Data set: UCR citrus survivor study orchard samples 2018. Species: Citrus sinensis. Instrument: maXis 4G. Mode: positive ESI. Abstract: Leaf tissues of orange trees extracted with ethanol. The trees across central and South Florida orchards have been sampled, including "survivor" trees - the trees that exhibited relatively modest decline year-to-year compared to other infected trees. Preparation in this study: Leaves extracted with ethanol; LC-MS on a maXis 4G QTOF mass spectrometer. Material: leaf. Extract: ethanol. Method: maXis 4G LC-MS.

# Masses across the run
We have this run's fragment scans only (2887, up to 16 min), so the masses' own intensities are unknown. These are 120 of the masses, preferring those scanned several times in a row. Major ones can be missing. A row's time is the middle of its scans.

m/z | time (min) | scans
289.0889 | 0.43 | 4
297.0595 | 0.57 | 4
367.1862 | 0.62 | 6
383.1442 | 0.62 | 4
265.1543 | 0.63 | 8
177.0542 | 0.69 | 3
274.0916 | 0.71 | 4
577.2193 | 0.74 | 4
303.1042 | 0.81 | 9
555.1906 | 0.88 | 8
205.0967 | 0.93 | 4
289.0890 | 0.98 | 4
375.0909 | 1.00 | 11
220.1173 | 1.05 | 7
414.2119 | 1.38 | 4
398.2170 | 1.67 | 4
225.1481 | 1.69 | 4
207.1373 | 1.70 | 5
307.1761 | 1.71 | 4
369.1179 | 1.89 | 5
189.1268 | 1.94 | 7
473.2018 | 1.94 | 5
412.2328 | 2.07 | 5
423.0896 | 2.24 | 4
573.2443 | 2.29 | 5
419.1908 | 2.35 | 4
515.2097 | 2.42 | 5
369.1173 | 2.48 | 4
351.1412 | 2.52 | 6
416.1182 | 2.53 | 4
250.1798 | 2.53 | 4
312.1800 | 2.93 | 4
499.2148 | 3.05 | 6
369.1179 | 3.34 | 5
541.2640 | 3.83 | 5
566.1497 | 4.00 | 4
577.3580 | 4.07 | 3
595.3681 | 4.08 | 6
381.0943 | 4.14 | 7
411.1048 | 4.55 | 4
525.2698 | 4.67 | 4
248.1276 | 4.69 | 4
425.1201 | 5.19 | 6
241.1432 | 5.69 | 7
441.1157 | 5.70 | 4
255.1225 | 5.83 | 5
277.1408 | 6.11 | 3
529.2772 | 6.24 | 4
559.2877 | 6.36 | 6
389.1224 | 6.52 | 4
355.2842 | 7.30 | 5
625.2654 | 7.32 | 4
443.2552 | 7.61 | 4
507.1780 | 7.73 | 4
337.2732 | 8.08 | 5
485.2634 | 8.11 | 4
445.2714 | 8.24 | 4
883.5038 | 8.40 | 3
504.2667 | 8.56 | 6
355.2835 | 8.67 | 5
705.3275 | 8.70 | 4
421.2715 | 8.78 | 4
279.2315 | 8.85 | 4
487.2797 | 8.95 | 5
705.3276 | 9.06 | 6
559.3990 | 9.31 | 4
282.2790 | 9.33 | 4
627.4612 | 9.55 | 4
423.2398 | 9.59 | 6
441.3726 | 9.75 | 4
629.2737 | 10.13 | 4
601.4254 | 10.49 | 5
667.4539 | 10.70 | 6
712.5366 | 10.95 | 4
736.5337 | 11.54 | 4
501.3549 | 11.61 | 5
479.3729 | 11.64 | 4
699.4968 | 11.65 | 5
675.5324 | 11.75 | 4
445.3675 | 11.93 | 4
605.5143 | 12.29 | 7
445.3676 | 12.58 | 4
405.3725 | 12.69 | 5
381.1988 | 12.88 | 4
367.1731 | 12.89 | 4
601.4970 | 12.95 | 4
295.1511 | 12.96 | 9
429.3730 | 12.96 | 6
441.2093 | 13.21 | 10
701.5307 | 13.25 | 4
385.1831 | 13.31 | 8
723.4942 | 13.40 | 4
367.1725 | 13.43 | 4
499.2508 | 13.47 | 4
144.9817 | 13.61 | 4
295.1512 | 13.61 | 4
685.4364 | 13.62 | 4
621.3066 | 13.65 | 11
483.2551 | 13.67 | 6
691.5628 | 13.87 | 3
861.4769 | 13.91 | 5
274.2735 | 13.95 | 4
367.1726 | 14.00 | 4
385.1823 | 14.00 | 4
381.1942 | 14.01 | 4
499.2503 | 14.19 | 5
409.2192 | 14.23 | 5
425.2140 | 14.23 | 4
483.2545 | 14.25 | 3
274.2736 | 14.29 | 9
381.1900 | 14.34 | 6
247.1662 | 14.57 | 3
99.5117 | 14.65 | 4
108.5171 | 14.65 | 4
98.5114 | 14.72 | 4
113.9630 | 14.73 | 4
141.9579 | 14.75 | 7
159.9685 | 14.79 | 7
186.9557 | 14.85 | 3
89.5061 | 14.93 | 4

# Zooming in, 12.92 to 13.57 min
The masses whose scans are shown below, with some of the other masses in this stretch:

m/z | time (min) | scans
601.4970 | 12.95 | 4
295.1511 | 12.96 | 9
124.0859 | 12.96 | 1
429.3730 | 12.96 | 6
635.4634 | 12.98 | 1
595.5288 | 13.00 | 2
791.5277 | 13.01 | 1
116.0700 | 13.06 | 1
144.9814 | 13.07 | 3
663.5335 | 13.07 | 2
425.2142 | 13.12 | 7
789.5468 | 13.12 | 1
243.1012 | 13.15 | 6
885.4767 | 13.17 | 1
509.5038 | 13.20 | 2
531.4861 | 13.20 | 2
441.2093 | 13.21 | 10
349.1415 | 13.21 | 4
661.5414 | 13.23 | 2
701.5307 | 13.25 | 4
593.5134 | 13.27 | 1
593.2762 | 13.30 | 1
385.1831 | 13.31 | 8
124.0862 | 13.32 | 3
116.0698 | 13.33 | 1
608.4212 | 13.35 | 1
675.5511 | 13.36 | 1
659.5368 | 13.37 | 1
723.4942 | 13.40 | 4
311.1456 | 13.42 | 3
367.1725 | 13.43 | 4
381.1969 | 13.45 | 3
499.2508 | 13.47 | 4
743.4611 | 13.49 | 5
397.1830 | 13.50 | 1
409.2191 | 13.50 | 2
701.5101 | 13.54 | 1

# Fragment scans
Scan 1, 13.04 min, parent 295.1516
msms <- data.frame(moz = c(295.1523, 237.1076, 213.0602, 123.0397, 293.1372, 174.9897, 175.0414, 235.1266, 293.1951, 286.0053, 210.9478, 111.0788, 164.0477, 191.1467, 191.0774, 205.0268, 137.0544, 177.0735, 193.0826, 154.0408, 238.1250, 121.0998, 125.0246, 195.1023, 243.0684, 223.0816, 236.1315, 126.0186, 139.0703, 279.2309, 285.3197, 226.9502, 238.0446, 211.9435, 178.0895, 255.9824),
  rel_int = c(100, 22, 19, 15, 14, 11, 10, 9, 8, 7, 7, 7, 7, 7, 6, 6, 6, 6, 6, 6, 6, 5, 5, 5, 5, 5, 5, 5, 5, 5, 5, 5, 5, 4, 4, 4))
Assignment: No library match. Formula: undetermined. Small ions: 121.0998 C9H13+.

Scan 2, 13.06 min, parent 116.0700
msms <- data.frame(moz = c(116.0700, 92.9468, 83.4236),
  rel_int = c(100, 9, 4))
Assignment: Ion formula probably C5H10NO2+. A better scan would help confirm this.

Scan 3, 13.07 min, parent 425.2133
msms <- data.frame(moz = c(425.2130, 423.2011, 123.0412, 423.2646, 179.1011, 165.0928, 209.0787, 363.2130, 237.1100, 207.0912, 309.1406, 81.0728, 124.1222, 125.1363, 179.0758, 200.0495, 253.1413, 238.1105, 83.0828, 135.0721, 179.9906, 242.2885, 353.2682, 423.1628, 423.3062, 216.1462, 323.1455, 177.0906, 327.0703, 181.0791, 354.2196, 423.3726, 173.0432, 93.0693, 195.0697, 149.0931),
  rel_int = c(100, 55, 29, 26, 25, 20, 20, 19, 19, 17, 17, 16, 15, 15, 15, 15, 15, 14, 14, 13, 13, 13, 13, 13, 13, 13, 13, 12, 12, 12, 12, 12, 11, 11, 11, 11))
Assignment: Ion formula probably C20H34NaO8+. A better scan would help confirm this.

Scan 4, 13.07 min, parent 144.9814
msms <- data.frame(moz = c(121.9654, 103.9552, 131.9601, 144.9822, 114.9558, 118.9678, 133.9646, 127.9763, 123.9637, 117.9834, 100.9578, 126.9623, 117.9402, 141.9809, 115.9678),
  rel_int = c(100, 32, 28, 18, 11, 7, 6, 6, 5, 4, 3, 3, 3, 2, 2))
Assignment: Reads as inorganic or metal-containing ion. Estimated probability 0.80.

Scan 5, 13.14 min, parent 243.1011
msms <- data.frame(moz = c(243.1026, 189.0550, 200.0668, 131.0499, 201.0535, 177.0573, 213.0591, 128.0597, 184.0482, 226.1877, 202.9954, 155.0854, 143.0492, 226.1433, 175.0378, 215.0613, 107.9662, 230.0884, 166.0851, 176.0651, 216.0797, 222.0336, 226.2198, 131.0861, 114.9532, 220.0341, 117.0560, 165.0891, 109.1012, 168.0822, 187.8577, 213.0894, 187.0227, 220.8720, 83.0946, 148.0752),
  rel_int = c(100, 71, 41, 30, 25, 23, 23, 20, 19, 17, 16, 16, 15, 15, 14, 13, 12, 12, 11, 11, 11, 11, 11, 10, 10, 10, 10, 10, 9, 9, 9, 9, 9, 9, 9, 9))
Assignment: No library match. Formula: undetermined. Mass differences fit CH2O to 213.0894, C3H6 to 201.0535, C5H8 to 175.0378. Small ions: 155.0854 C12H11+, 109.1012 C8H13+.

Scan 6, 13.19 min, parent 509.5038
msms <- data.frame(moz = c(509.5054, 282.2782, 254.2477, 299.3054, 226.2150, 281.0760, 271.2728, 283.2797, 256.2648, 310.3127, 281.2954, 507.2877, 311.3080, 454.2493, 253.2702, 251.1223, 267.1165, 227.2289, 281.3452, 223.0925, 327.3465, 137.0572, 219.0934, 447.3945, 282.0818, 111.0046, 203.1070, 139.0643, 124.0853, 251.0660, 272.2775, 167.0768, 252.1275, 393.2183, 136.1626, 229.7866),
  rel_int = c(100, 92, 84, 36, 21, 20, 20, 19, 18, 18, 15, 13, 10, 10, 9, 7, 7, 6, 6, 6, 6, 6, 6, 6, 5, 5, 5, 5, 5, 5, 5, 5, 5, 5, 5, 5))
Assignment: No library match. Ranked ion formulas (unconfirmed): C32H65N2O2+ 0.48.

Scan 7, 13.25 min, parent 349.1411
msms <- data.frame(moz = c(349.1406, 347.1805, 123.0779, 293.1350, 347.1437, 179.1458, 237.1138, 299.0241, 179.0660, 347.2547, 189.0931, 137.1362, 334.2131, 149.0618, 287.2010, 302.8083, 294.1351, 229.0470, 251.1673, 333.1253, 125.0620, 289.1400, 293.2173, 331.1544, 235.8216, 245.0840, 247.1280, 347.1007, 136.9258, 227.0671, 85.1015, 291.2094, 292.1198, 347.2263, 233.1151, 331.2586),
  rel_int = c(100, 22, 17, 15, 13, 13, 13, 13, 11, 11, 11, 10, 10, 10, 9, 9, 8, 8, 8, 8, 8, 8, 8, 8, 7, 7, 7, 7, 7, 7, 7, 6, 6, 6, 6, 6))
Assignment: Ion formula probably C20H22NaO4+. A better scan would help confirm this.

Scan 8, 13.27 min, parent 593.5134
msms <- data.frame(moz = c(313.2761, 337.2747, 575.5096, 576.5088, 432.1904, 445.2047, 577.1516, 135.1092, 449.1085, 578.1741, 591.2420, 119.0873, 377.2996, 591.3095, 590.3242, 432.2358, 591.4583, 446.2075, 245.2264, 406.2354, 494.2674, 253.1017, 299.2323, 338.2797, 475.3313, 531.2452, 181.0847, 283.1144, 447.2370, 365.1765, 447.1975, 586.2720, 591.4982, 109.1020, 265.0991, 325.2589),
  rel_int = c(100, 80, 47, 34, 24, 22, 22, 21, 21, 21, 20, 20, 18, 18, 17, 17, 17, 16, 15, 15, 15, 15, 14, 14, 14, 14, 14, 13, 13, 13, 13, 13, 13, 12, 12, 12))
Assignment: Ion formula C37H69O5+; adduct and structure open.

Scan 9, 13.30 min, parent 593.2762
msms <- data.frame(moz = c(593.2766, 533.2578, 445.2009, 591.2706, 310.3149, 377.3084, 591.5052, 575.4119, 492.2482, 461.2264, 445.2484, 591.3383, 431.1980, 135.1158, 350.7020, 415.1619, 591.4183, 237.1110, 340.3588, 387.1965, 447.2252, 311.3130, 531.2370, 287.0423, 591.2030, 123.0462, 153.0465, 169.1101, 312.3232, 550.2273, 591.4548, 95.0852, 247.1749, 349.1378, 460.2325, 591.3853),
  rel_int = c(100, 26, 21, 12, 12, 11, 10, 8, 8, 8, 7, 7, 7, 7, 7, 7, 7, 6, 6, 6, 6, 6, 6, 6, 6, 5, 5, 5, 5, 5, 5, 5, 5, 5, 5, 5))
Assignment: Ion formula probably C35H37N4O5+. A better scan would help confirm this.

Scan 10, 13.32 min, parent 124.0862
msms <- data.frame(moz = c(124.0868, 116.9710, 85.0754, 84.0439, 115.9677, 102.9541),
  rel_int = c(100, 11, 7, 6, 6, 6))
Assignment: Ion formula probably C6H10N3+.

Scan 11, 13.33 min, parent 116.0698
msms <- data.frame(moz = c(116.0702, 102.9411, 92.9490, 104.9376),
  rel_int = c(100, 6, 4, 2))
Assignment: Ion formula probably C5H10NO2+. A better scan would help confirm this.

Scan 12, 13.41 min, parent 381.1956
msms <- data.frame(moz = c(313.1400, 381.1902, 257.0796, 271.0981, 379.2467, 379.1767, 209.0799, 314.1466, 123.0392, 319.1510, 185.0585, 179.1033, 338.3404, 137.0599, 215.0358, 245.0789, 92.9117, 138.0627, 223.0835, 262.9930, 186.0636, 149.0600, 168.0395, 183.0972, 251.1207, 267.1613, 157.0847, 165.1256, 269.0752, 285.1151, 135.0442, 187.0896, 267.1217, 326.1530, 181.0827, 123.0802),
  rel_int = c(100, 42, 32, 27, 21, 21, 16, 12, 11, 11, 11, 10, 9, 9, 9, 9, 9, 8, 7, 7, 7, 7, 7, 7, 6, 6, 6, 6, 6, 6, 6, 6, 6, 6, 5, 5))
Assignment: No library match. Formula: undetermined. Small ions: 137.0599 C8H9O2+, 123.0802 C8H11O+.

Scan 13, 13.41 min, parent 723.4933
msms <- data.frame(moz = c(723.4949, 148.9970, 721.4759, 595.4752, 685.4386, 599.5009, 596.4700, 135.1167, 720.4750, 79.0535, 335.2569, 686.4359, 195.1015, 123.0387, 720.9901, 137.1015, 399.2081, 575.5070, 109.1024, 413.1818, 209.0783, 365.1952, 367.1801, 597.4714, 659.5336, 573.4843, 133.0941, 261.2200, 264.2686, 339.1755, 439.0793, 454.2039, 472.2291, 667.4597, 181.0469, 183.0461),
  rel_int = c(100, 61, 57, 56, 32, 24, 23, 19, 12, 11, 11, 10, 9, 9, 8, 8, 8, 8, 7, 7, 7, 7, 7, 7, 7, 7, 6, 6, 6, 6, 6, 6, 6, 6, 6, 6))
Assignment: Ion formula probably C39H73NaO8P+. A better scan would help confirm this.

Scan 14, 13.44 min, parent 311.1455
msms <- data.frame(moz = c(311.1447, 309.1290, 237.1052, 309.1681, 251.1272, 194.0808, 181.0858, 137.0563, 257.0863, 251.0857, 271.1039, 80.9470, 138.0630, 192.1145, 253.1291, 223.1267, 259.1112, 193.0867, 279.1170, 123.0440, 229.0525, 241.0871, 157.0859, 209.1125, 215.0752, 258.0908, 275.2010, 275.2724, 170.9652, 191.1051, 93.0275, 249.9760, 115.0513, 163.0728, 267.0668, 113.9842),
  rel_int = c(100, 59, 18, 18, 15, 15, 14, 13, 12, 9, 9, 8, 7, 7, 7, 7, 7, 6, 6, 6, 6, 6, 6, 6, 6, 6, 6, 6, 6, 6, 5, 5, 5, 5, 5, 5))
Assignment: Ion formula probably C14H24NaO6+. A better scan would help confirm this.

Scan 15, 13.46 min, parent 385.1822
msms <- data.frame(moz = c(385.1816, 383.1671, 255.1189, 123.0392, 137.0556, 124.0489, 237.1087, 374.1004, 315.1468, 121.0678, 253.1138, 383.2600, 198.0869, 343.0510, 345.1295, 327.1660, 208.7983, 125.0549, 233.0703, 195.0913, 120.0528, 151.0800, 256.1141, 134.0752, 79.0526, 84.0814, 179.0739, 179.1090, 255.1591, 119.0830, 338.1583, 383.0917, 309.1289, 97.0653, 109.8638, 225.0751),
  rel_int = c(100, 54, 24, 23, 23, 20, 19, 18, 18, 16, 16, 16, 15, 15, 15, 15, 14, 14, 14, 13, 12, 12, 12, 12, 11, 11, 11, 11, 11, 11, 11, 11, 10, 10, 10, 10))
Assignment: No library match. Formula: undetermined. Small ions: 97.0653 C6H9O+, 84.0814 C5H10N+. Commonly read as 84.0814 (lysine or pipecolate immonium), though other structures fit.

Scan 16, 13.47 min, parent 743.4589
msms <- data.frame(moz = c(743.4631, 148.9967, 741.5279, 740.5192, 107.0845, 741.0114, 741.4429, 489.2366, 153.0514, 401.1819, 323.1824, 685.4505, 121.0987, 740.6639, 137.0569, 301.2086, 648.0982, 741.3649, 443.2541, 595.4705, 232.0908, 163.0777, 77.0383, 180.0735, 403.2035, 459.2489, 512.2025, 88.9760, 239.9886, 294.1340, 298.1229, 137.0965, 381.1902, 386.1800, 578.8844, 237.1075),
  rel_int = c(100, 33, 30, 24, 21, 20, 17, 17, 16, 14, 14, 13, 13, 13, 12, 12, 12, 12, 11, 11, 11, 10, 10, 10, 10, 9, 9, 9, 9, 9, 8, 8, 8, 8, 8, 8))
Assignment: Likely formula C41H69O8P ([M+Na]+, ion C41H69NaO8P+). This ion alone may not settle the call. Estimated probability 0.70.
Fragment ions: 77.0383 = C6H5+; 107.0845 = C8H11+; 137.0569 = C6H10NaO2+; 148.9967 = C2H7NaO4P+; 153.0514 = C6H10NaO3+; 237.1075 = C11H18NaO4+; 401.1819 = C21H31NaO4P+; 443.2541 = C23H40O6P+; 459.2489 = C23H40O7P+; 685.4505 = C39H67NaO6P+ (C2H2O2 lost); 743.4631 = C41H69NaO8P+ precursor

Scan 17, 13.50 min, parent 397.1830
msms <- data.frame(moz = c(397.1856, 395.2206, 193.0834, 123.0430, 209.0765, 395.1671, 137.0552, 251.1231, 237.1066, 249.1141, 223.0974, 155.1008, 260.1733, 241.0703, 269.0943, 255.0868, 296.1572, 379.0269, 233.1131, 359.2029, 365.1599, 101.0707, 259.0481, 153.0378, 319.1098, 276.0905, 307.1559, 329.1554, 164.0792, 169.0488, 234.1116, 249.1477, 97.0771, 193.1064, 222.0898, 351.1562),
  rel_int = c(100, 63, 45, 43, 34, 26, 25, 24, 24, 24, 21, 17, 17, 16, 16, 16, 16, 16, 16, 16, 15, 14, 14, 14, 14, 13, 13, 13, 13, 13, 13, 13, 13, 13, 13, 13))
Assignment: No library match. Formula: undetermined. Mass differences fit C6H10O4 to 251.1231. Small ions: 101.0707 C4H9N2O+.

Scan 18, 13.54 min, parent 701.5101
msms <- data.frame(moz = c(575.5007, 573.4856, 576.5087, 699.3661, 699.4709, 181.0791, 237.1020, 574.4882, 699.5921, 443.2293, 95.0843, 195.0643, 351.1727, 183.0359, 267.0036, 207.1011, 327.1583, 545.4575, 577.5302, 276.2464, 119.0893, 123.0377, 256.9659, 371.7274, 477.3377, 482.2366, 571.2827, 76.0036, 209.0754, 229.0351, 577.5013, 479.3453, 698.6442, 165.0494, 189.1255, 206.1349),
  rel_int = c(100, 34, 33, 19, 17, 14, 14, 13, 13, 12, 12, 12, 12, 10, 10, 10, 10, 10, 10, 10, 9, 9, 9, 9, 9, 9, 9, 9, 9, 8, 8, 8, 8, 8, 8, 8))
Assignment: [M+H]+ of C39H73O8P; probably 1-palmitoyl-2-linoleoyl-glycero-3-phosphoethanol, CCCCCC=CCC=CCCCCCCCC(=O)OC(COC(=O)CCCCCCCCCCCCCCC)COP(=O)(O)OCC or a near isomer. Estimated probability 0.75. Likely class: Glycerophospholipids.
Fragment ions: 95.0843 = C7H11+; 189.1255 = C13H17O+; 195.0643 = C10H11O4+; 207.1011 = C12H15O3+; 327.1583 = C20H23O4+; 479.3453 = C25H52O6P+; 573.4856 = C37H65O4+; 575.5007 = C37H67O4+ (C2H7O4P lost); 576.5087 = C37H68O4+•
Possible structures for C39H73O8P [M+H]+ (probability): 1-palmitoyl-2-linoleoyl-glycero-3-phosphoethanol, CCCCCC=CCC=CCCCCCCCC(=O)OC(COC(=O)CCCCCCCCCCCCCCC)COP(=O)(O)OCC, p=18%; CCCCC=CCCCCCCCC(=O)OCC(COP(=O)(O)OCC)OC(=O)CCCCCCCCCC=CCCCCCCCC, p=5%; CCCC=CCCCCCCCC(=O)OCC(COP(=O)(O)OCC)OC(=O)CCCCCCCCCC=CCCCCCCCCC, p=5%; CCCCCC=CCCCCCCCC(=O)OCC(COP(=O)(O)OCC)OC(=O)CCCCCCCC=CCCCCCCCCC, p=5%; CCCCCCCC=CCCCCCCCC(=O)OCC(COP(=O)(O)OCC)OC(=O)CCCCCCCC=CCCCCCCC, p=4%; none of these, p=63%

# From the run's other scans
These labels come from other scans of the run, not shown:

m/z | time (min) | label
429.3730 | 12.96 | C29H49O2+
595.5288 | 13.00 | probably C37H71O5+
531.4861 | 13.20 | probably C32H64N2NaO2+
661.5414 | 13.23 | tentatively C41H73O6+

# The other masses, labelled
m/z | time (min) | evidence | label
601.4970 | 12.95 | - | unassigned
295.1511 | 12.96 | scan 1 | unassigned
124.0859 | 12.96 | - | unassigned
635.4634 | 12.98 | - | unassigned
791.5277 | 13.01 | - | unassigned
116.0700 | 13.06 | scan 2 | tentatively C5H10NO2+
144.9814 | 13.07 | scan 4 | probably an inorganic or metal-containing ion
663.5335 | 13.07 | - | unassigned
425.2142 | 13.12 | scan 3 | tentatively C20H34NaO8+
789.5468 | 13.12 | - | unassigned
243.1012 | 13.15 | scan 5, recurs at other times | unassigned (perhaps background, or a peak's tail)
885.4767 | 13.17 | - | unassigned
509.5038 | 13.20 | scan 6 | unassigned
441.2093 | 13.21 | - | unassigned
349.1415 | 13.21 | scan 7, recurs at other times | tentatively C20H22NaO4+ (perhaps background, or a peak's tail)
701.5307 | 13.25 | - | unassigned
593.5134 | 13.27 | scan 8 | probably C37H69O5+
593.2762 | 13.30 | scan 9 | tentatively C35H37N4O5+
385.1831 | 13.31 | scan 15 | unassigned
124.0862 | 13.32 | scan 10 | tentatively C6H10N3+
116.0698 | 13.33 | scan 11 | tentatively C5H10NO2+
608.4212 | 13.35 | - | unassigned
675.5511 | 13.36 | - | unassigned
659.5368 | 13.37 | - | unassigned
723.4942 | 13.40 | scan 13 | tentatively C39H73NaO8P+
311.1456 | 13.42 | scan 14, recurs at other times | tentatively C14H24NaO6+ (perhaps background, or a peak's tail)
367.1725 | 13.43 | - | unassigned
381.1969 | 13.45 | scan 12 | unassigned
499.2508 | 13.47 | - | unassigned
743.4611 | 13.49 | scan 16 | probably C41H69O8P [M+Na]+
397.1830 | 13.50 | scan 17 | unassigned
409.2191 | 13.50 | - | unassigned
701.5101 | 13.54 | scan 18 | likely 1-palmitoyl-2-linoleoyl-glycero-3-phosphoethanol or an isomer, C39H73O8P [M+H]+